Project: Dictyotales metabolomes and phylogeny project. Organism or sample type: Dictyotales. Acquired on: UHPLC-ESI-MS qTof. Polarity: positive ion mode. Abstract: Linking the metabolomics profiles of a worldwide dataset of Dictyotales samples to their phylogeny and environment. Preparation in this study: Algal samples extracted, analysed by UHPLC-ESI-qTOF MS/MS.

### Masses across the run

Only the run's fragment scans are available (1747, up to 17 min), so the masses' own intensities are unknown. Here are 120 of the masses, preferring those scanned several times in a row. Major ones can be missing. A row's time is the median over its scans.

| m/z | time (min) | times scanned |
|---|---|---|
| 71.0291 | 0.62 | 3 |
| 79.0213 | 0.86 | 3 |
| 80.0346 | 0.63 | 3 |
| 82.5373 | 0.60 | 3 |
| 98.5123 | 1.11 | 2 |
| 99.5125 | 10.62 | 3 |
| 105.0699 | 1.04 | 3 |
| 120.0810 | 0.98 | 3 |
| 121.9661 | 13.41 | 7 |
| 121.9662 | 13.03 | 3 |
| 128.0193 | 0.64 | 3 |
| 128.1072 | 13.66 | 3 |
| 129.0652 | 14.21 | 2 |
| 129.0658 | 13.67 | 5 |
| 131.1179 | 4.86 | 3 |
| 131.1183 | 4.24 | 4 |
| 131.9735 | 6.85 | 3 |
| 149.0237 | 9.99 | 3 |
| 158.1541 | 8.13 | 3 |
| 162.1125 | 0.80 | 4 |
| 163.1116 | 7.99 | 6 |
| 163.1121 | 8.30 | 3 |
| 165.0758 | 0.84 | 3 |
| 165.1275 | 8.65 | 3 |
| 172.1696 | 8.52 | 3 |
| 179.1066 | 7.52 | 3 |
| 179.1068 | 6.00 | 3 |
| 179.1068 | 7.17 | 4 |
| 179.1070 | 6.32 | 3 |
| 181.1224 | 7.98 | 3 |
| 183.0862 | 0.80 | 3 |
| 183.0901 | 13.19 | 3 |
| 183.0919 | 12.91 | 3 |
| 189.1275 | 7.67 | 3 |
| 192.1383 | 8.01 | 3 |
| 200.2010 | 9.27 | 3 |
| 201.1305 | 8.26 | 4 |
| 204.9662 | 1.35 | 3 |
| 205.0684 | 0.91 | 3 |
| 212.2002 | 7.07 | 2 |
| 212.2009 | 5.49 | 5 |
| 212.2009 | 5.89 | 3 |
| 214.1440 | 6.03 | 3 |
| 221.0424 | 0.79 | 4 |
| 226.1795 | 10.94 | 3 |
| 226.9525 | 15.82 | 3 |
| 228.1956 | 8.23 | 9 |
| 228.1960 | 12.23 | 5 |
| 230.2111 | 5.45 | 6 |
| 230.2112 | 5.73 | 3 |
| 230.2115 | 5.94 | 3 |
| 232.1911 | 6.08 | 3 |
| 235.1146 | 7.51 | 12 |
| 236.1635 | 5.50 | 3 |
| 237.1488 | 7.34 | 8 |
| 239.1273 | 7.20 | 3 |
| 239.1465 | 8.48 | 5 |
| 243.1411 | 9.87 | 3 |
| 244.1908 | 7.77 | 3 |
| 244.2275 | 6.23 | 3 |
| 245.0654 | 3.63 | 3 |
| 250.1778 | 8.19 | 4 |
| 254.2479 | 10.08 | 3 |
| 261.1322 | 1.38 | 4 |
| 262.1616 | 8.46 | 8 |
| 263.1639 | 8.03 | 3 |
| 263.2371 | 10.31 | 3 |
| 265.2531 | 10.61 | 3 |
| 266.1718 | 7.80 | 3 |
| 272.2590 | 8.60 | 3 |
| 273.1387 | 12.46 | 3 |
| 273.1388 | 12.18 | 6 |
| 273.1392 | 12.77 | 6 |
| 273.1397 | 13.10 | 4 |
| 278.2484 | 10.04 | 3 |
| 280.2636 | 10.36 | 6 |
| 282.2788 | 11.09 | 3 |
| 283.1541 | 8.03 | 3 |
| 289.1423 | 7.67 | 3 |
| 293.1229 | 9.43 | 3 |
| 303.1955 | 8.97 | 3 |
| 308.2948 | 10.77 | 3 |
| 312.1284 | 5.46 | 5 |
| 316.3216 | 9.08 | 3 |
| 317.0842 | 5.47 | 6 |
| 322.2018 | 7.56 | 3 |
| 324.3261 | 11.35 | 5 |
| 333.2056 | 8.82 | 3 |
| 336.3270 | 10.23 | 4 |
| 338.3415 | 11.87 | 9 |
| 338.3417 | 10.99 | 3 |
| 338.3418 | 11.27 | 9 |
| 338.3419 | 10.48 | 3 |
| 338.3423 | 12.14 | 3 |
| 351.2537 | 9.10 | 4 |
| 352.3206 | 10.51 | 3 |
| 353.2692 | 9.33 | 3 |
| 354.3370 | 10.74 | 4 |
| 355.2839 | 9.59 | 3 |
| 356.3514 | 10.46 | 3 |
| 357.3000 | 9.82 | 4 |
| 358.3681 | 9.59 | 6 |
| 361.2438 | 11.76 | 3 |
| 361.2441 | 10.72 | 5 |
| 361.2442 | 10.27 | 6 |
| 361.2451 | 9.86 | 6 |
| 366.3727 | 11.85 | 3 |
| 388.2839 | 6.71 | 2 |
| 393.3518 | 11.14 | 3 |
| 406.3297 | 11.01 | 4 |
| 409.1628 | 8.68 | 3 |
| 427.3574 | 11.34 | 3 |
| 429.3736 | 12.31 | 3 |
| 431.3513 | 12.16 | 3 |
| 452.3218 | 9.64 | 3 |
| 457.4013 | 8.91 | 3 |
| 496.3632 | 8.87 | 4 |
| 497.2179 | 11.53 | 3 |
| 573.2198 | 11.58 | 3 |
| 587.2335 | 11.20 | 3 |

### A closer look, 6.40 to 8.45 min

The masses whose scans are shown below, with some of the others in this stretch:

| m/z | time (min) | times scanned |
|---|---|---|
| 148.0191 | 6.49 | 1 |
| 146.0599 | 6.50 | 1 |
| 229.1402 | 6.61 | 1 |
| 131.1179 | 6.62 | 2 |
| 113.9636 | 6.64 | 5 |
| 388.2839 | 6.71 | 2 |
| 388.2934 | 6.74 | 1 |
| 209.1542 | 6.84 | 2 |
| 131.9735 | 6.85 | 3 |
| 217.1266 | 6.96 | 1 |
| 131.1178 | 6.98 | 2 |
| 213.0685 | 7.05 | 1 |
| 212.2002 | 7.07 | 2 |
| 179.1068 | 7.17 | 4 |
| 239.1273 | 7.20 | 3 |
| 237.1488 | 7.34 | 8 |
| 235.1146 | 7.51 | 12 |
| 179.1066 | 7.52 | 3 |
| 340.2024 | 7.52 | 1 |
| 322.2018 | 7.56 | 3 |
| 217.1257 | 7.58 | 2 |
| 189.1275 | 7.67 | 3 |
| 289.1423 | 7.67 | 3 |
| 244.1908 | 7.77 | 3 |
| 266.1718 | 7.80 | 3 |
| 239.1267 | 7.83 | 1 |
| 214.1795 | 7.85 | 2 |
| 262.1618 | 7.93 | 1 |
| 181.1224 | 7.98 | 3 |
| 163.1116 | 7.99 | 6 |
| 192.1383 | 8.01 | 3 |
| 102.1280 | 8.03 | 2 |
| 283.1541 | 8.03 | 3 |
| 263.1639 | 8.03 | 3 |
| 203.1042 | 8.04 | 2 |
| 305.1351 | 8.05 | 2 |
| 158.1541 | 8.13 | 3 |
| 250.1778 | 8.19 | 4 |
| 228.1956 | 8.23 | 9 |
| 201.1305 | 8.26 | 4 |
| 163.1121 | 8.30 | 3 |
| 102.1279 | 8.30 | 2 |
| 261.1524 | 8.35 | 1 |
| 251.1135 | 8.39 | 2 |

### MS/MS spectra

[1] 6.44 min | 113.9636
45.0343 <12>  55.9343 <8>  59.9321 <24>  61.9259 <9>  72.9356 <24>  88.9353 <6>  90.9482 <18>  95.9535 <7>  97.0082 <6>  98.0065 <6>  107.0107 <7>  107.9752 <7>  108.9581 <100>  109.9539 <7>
Likely inorganic or metal-containing ion. Confidence 0.80.

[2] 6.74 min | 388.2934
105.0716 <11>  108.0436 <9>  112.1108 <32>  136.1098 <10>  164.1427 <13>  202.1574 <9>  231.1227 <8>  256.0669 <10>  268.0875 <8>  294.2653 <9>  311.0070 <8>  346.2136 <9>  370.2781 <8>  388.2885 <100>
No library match. No formula scored well. Fragments with one fitting formula: 164.1427 C11H18N+.

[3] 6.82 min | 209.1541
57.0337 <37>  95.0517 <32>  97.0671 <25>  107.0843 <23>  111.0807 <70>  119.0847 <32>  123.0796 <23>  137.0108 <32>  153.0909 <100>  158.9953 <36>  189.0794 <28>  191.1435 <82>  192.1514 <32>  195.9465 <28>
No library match. No formula scored well. Precursor loses H2O to 191.1435, C4H8 to 153.0909. Fragments with one fitting formula: 119.0847 C9H11+, 111.0807 C7H11O+, 57.0337 C3H5O+.

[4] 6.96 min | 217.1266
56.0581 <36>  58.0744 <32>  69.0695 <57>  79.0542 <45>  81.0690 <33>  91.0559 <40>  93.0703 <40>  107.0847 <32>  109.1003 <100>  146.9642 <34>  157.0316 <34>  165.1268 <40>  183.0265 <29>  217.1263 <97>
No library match. No formula scored well. Fragments with one fitting formula: 81.0690 C6H9+, 69.0695 C5H9+.

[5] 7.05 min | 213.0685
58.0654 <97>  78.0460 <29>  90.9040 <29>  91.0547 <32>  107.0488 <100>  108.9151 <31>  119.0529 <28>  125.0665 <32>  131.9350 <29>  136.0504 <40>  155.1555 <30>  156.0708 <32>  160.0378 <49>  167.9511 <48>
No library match. No formula scored well. Fragments with one fitting formula: 91.0547 C7H7+, 58.0654 C3H8N+. Often a marker: 91.0547 (benzyl or tropylium); isomers are possible.

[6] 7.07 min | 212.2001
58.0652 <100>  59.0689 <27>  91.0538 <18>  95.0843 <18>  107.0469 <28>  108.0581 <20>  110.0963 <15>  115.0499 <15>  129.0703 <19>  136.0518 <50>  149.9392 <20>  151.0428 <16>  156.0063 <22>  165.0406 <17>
Tentative composition C13H26NO+. Much of the strong signal is not assigned to this ion.

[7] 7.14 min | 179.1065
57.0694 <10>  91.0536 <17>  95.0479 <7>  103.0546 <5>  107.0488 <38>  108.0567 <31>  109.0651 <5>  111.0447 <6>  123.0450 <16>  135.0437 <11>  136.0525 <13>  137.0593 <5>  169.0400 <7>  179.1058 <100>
Ion C11H15O2+, likely [M+H]+ of C11H14O2; structure open. Confidence 0.95.
Peaks:
  57.0694 C4H9+
  91.0536 C7H7+ loss of C4H8O2
  103.0546 C8H7+ loss of C3H8O2
  107.0488 C7H7O+ loss of C4H8O
  108.0567 C7H8O+•
  109.0651 C7H9O+ loss of C4H6O
  111.0447 C6H7O2+ loss of C5H8
  123.0450 C7H7O2+ loss of C4H8
  135.0437 C8H7O2+ loss of C3H8
  136.0525 C8H8O2+•
  137.0593 C8H9O2+ loss of C3H6
  179.1058 C11H15O2+ precursor

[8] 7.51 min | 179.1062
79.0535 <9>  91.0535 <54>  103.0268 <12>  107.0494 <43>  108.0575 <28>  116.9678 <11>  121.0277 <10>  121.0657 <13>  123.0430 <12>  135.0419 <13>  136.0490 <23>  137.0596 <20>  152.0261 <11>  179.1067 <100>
Ion C11H15O2+, likely [M+H]+ of C11H14O2; structure open. Confidence 0.77.
Peaks:
  79.0535 C6H7+
  91.0535 C7H7+ loss of C4H8O2
  107.0494 C7H7O+ loss of C4H8O
  108.0575 C7H8O+•
  121.0277 C7H5O2+ loss of C4H10
  121.0657 C8H9O+ loss of C3H6O
  137.0596 C8H9O2+ loss of C3H6
  179.1067 C11H15O2+ precursor

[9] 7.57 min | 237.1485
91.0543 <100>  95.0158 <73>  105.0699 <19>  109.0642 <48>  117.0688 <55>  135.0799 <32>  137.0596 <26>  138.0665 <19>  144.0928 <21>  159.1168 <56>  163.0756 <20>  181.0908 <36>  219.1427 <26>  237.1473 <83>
Ion C14H21O3+, likely [M+H]+ of C14H20O3; structure open.

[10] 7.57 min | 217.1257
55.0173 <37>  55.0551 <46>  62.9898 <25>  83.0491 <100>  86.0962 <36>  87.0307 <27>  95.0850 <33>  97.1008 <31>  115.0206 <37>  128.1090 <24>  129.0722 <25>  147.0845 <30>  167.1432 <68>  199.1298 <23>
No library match. No formula scored well. Fragments with one fitting formula: 97.1008 C7H13+, 95.0850 C7H11+, 55.0551 C4H7+, 55.0173 C3H3O+.

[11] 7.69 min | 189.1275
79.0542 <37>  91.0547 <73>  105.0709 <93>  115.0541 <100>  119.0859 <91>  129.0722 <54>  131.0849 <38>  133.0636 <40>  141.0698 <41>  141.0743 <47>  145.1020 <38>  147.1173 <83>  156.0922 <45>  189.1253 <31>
The ion is C13H17O+. Confidence 0.97.
Peaks:
  79.0542 C6H7+
  91.0547 C7H7+ loss of C6H10O
  105.0709 C8H9+ loss of C5H8O
  115.0541 C9H7+ loss of C4H10O
  119.0859 C9H11+ loss of C4H6O
  131.0849 C10H11+ loss of C3H6O
  141.0698 C11H9+
  145.1020 C11H13+ loss of C2H4O
  147.1173 C11H15+ loss of C2H2O
  189.1253 C13H17O+ precursor

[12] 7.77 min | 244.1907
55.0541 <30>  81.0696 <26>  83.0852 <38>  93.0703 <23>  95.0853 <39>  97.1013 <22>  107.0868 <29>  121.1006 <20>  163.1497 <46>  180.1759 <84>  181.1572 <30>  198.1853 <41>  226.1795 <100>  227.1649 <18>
Ion C13H26NO3+, likely [M+H]+ of C13H25NO3; structure open. Confidence 0.94. Class: Fatty Acyls.
Structure candidates for C13H25NO3 [M+H]+, most likely first:
  13-amino-13-oxotridecanoic acid, NC(=O)CCCCCCCCCCCC(=O)O (in silico): 0.21
  something else: 0.79
Peaks:
  55.0541 C4H7+
  81.0696 C6H9+
  83.0852 C6H11+
  93.0703 C7H9+
  95.0853 C7H11+
  97.1013 C7H13+
  121.1006 C9H13+
  180.1759 C12H22N+ loss of CH2O2 + H2O
  198.1853 C12H24NO+ loss of CH2O2
  226.1795 C13H24NO2+ loss of H2O
  227.1649 C13H23O3+ loss of NH3

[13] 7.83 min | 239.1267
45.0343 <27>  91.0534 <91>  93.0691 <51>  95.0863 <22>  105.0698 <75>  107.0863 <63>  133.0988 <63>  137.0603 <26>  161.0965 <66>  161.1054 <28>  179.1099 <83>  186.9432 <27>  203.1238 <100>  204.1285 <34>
Ion C13H19O4+, likely [M+H]+ of C13H18O4; structure open. Much of the strong signal is not assigned to this ion.

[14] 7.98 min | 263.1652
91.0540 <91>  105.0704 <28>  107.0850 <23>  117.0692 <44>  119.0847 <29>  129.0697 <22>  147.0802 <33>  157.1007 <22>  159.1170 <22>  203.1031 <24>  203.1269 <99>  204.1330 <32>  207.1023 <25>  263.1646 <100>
The ion is C16H23O3+. This scan alone may not settle the call. Confidence 0.91.
Peaks:
  91.0540 C7H7+
  105.0704 C8H9+
  107.0850 C8H11+
  117.0692 C9H9+
  119.0847 C9H11+
  129.0697 C10H9+
  147.0802 C10H11O+
  157.1007 C12H13+
  159.1170 C12H15+
  207.1023 C12H15O3+ loss of C4H8
  263.1646 C16H23O3+ precursor

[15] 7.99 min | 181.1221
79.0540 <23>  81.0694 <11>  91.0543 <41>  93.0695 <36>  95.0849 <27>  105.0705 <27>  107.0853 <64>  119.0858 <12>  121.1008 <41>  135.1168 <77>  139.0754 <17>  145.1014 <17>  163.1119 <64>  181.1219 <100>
Level 2: Dihydroactinidiolide | C11H16O2 | [M+H]+ | CC1(C)CCCC2(C)OC(=O)C=C12. (Benzofurans).
Peaks:
  79.0540 C6H7+
  81.0694 C6H9+
  91.0543 C7H7+ loss of C4H10O2
  93.0695 C7H9+ loss of C4H8O2
  95.0849 C7H11+ loss of C4H6O2
  105.0705 C8H9+ loss of C3H8O2
  107.0853 C8H11+ loss of C3H6O2
  119.0858 C9H11+ loss of C2H6O2
  121.1008 C9H13+ loss of C2H4O2
  135.1168 C10H15+ loss of CH2O2
  139.0754 C8H11O2+ loss of C3H6
  145.1014 C11H13+ loss of 2 H2O
  163.1119 C11H15O+ loss of H2O
  181.1219 C11H17O2+ precursor

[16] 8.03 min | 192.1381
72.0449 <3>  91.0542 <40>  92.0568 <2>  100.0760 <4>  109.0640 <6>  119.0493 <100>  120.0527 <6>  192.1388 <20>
The ion is C12H18NO+. Confidence 1.00. Class: Benzene and substituted derivatives.
Peaks:
  91.0542 C7H7+
  100.0760 C5H10NO+ loss of C7H8
  109.0640 C7H9O+ loss of C5H9N
  119.0493 C8H7O+ loss of C4H11N
  192.1388 C12H18NO+ precursor

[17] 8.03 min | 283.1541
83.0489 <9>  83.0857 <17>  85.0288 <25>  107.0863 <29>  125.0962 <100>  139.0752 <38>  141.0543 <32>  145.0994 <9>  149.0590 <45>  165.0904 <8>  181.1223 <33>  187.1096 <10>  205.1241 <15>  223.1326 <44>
Ion C15H23O5+, likely [M+H]+ of C15H22O5; structure open. Confidence 0.88.
Peaks:
  83.0489 C5H7O+
  83.0857 C6H11+
  85.0288 C4H5O2+
  107.0863 C8H11+
  125.0962 C8H13O+
  139.0752 C8H11O2+
  141.0543 C7H9O3+
  149.0590 C9H9O2+
  165.0904 C10H13O2+
  181.1223 C11H17O2+
  223.1326 C13H19O3+ loss of C2H4O2

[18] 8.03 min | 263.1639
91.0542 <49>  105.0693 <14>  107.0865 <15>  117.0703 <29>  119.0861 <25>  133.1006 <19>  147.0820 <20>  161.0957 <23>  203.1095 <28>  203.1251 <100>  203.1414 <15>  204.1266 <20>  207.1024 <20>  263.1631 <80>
The ion is C16H23O3+. Confidence 0.98.
Peaks:
  91.0542 C7H7+
  105.0693 C8H9+
  107.0865 C8H11+
  117.0703 C9H9+
  119.0861 C9H11+
  133.1006 C10H13+
  161.0957 C11H13O+
  207.1024 C12H15O3+ loss of C4H8
  263.1631 C16H23O3+ precursor

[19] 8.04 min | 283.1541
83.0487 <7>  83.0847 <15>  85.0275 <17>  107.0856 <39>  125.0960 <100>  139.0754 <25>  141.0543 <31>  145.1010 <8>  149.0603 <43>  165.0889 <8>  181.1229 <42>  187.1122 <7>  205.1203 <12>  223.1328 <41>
Ion C15H23O5+, likely [M+H]+ of C15H22O5; structure open. Confidence 0.88.
Peaks:
  83.0487 C5H7O+
  83.0847 C6H11+
  85.0275 C4H5O2+
  107.0856 C8H11+
  125.0960 C8H13O+
  139.0754 C8H11O2+
  141.0543 C7H9O3+
  145.1010 C11H13+
  149.0603 C9H9O2+
  181.1229 C11H17O2+
  187.1122 C13H15O+
  223.1328 C13H19O3+ loss of C2H4O2

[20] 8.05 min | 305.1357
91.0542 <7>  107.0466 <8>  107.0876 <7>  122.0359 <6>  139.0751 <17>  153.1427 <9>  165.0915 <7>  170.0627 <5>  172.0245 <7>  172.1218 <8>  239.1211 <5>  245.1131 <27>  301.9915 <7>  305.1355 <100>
Appears at about the same time as scan 17, and the two masses fit one molecule, C15H22O5, as [M+H]+ there and [M+Na]+ here. So this ion is probably C15H22NaO5+.

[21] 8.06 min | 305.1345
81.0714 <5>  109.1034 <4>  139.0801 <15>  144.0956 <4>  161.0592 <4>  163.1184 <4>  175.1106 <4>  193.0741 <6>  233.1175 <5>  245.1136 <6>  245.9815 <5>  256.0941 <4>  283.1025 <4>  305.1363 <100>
Elutes with scan 17, and the two masses fit one molecule, C15H22O5, as [M+H]+ there and [M+Na]+ here. So this ion is probably C15H22NaO5+.

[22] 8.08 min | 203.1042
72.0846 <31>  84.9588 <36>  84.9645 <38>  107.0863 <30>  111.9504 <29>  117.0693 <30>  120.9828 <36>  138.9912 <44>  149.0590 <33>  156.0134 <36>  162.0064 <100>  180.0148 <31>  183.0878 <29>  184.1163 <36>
Appears at about the same time as scan 15, and together they fit one molecule, C11H16O2, as [M+H]+ there and [M+Na]+ here. The ion is then C11H16NaO2+.

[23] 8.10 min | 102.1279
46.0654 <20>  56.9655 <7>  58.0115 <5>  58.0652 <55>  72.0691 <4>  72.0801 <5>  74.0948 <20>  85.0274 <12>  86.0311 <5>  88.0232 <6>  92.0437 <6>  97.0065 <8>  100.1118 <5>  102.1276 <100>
[M+H]+ of C6H15N; best candidate, uncertain: Triethylamine, CCN(CC)CC. Confidence 0.64. Class: Organonitrogen compounds.
Structure candidates for C6H15N [M+H]+, most likely first:
  Triethylamine, CCN(CC)CC: 0.64
  something else: 0.36
Peaks:
  46.0654 C2H8N+ loss of C4H8
  58.0652 C3H8N+ loss of C3H8
  72.0801 C4H10N+ loss of C2H6
  102.1276 C6H16N+ precursor

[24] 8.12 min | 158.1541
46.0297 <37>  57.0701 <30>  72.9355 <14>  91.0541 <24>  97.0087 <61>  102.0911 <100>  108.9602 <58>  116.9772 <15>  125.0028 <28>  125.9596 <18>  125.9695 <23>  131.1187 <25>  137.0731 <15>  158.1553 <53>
Tentative composition C9H20NO+. Much of the strong signal is not assigned to this ion.

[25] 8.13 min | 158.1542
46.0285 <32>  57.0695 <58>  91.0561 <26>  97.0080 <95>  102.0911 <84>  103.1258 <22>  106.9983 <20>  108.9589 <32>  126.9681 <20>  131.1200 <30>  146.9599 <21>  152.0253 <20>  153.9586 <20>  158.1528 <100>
Tentative composition C9H20NO+. Much of the strong signal is not assigned to this ion.

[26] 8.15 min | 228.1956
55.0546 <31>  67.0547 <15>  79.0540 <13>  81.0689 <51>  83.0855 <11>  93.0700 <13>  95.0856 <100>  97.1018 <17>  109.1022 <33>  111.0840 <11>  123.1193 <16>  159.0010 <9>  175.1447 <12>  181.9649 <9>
The ion is C13H26NO2+. This scan alone may not settle the call. Confidence 0.97.
Peaks:
  55.0546 C4H7+
  67.0547 C5H7+
  79.0540 C6H7+
  83.0855 C6H11+
  93.0700 C7H9+
  95.0856 C7H11+
  97.1018 C7H13+
  109.1022 C8H13+

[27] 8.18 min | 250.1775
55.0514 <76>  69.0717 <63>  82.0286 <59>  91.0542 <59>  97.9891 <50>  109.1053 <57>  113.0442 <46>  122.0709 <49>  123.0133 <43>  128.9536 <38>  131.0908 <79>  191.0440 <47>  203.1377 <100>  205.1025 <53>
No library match. No formula scored well.

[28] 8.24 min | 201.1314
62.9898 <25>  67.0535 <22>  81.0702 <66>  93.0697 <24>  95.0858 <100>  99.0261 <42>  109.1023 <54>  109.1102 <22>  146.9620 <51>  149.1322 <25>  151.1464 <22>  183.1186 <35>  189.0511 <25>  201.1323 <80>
Tentative composition C11H21OS+. This scan alone may not settle the call.

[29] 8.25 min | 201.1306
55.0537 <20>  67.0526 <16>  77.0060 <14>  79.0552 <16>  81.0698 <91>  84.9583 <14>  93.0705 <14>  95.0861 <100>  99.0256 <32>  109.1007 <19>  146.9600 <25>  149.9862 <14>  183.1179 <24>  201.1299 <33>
Tentative composition C11H21OS+. Confidence 0.86.
Peaks:
  55.0537 C4H7+
  77.0060 C2H5OS+
  79.0552 C6H7+
  81.0698 C6H9+
  93.0705 C7H9+
  95.0861 C7H11+
  99.0256 C5H7S+
  109.1007 C8H13+ loss of C3H8OS
  201.1299 C11H21OS+ precursor

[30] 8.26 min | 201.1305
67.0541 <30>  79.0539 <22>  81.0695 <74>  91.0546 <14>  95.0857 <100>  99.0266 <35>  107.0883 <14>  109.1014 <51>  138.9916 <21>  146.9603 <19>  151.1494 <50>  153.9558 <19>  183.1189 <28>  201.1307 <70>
Tentative composition C11H21OS+. This scan alone may not settle the call. Confidence 0.84.
Peaks:
  67.0541 C5H7+
  79.0539 C6H7+
  81.0695 C6H9+
  91.0546 C7H7+
  95.0857 C7H11+
  99.0266 C5H7S+
  109.1014 C8H13+ loss of C3H8OS
  201.1307 C11H21OS+ precursor

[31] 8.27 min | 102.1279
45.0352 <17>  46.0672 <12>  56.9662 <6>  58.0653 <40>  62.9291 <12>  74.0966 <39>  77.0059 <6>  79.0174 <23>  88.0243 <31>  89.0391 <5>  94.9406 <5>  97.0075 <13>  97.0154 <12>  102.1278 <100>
[M+H]+ of C6H15N; best candidate, uncertain: Triethylamine, CCN(CC)CC.

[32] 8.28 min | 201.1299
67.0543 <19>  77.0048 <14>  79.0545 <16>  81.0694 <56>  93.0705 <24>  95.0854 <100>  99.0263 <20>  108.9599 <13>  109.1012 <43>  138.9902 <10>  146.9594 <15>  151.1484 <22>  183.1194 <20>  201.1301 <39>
Tentative composition C11H21OS+. This scan alone may not settle the call. Confidence 0.84.
Peaks:
  67.0543 C5H7+
  77.0048 C2H5OS+
  79.0545 C6H7+
  81.0694 C6H9+
  93.0705 C7H9+
  95.0854 C7H11+
  99.0263 C5H7S+
  109.1012 C8H13+ loss of C3H8OS
  151.1484 C11H19+ loss of H2OS
  183.1194 C11H19S+ loss of H2O
  201.1301 C11H21OS+ precursor

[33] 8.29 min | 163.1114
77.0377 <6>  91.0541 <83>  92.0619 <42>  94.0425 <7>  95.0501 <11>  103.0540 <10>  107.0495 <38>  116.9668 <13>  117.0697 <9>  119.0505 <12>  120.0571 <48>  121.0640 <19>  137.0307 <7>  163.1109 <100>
Ion C11H15O+, likely [M+H]+ of C11H14O; structure open. Confidence 0.96. Class: Tropones.
Structure candidates for C11H14O [M+H]+, most likely first:
  4-butylcyclohepta-2,4,6-trien-1-one, CCCCc1cccc(=O)cc1: 0.13
  3-butylcyclohepta-2,4,6-trien-1-one, CCCCc1ccccc(=O)c1: 0.04
  something else: 0.83
Peaks:
  77.0377 C6H5+ loss of C5H10O
  91.0541 C7H7+ loss of C4H8O
  92.0619 C7H8+•
  95.0501 C6H7O+ loss of C5H8
  103.0540 C8H7+ loss of C3H8O
  107.0495 C7H7O+ loss of C4H8
  117.0697 C9H9+ loss of C2H6O
  120.0571 C8H8O+•
  121.0640 C8H9O+ loss of C3H6
  163.1109 C11H15O+ precursor

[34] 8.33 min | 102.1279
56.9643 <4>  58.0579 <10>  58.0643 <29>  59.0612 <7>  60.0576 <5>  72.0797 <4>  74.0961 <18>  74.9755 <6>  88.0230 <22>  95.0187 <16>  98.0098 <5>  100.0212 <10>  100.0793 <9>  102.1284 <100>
The ion is C6H16N+. This scan alone may not settle the call.

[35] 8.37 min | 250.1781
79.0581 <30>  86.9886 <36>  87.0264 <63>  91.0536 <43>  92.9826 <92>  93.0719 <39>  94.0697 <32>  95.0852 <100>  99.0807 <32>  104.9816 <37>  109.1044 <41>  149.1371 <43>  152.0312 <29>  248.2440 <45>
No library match. No formula scored well. Fragments with one fitting formula: 99.0807 C6H11O+, 95.0852 C7H11+, 91.0536 C7H7+. Often a marker: 91.0536 (benzyl or tropylium); isomers are possible.

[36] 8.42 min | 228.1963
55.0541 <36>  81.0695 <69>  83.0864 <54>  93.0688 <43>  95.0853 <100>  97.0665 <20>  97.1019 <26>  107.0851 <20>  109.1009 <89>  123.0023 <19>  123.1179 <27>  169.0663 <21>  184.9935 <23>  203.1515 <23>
Tentative composition C13H26NO2+. Confidence 0.83.
Peaks:
  55.0541 C4H7+
  81.0695 C6H9+
  83.0864 C6H11+
  95.0853 C7H11+
  97.1019 C7H13+
  107.0851 C8H11+
  109.1009 C8H13+
  123.1179 C9H15+

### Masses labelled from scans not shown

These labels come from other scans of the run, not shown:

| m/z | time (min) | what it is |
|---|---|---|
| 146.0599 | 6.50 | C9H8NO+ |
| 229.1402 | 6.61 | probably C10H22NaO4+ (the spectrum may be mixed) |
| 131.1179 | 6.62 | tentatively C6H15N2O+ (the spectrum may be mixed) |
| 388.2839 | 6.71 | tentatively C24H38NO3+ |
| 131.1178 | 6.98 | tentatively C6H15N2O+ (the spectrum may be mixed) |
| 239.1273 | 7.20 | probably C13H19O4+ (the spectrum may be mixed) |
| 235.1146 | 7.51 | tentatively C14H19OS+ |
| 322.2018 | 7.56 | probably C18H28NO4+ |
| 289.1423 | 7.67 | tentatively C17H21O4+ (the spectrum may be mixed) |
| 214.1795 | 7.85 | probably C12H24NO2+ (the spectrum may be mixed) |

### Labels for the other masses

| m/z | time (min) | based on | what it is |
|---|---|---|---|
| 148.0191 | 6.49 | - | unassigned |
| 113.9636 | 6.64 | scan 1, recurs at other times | probably an inorganic or metal-containing ion (perhaps background, or a peak's tail) |
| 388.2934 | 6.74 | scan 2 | unassigned |
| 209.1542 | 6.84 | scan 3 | unassigned |
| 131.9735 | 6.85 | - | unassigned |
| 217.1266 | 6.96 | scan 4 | unassigned |
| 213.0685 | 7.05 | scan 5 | unassigned |
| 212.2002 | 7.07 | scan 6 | tentatively C13H26NO+ (the spectrum may be mixed) |
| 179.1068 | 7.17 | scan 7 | probably C11H14O2 [M+H]+ |
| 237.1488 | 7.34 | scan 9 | probably C14H20O3 [M+H]+ |
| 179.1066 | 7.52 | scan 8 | probably C11H14O2 [M+H]+ |
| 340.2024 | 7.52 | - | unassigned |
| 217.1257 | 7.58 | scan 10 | unassigned |
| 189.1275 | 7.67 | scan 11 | C13H17O+ |
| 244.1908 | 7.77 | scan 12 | probably C13H25NO3 [M+H]+ |
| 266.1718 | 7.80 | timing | probably [M+Na]+ of the molecule that gives 244.1908 (C13H25NO3) |
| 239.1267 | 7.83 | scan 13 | probably C13H18O4 [M+H]+ (the spectrum may be mixed) |
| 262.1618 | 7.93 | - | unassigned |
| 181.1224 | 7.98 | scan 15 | putatively Dihydroactinidiolide, C11H16O2 [M+H]+ |
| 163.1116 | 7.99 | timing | probably [M+H-H2O]+ of the molecule that gives 181.1224 (putatively Dihydroactinidiolide) |
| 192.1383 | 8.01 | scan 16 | C12H18NO+ |
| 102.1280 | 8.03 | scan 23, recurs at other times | tentatively Triethylamine, C6H15N [M+H]+, usually a lab contaminant (perhaps background, or a peak's tail) |
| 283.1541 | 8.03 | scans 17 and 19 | probably C15H22O5 [M+H]+ |
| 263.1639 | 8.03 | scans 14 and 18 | probably C16H23O3+ |
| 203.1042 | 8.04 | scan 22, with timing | probably [M+Na]+ of the molecule that gives 181.1224 (putatively Dihydroactinidiolide) |
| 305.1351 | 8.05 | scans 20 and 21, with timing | probably [M+Na]+ of the molecule that gives 283.1541 (C15H22O5) |
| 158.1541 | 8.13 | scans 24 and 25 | tentatively C9H20NO+ (the spectrum may be mixed) |
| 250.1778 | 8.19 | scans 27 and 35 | unassigned |
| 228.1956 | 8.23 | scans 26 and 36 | probably C13H26NO2+ |
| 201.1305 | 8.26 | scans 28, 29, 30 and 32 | tentatively C11H21OS+ |
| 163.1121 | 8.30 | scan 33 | probably C11H14O [M+H]+ |
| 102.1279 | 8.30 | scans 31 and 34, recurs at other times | tentatively Triethylamine, C6H15N [M+H]+, usually a lab contaminant (perhaps background, or a peak's tail) |
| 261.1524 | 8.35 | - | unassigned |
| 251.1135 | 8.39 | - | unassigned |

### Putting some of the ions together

- At 7.77 min, 2 masses probably come from one molecule, C13H25NO3: 244.1908 [M+H]+ and 266.1718 [M+Na]+.
- At 7.98 min, 3 masses probably come from one molecule, putatively Dihydroactinidiolide (C11H16O2): 181.1224 [M+H]+, 203.1042 [M+Na]+ and 163.1116 [M+H-H2O]+.
- At 8.03 min, 2 masses probably come from one molecule, C15H22O5: 283.1541 [M+H]+ and 305.1351 [M+Na]+.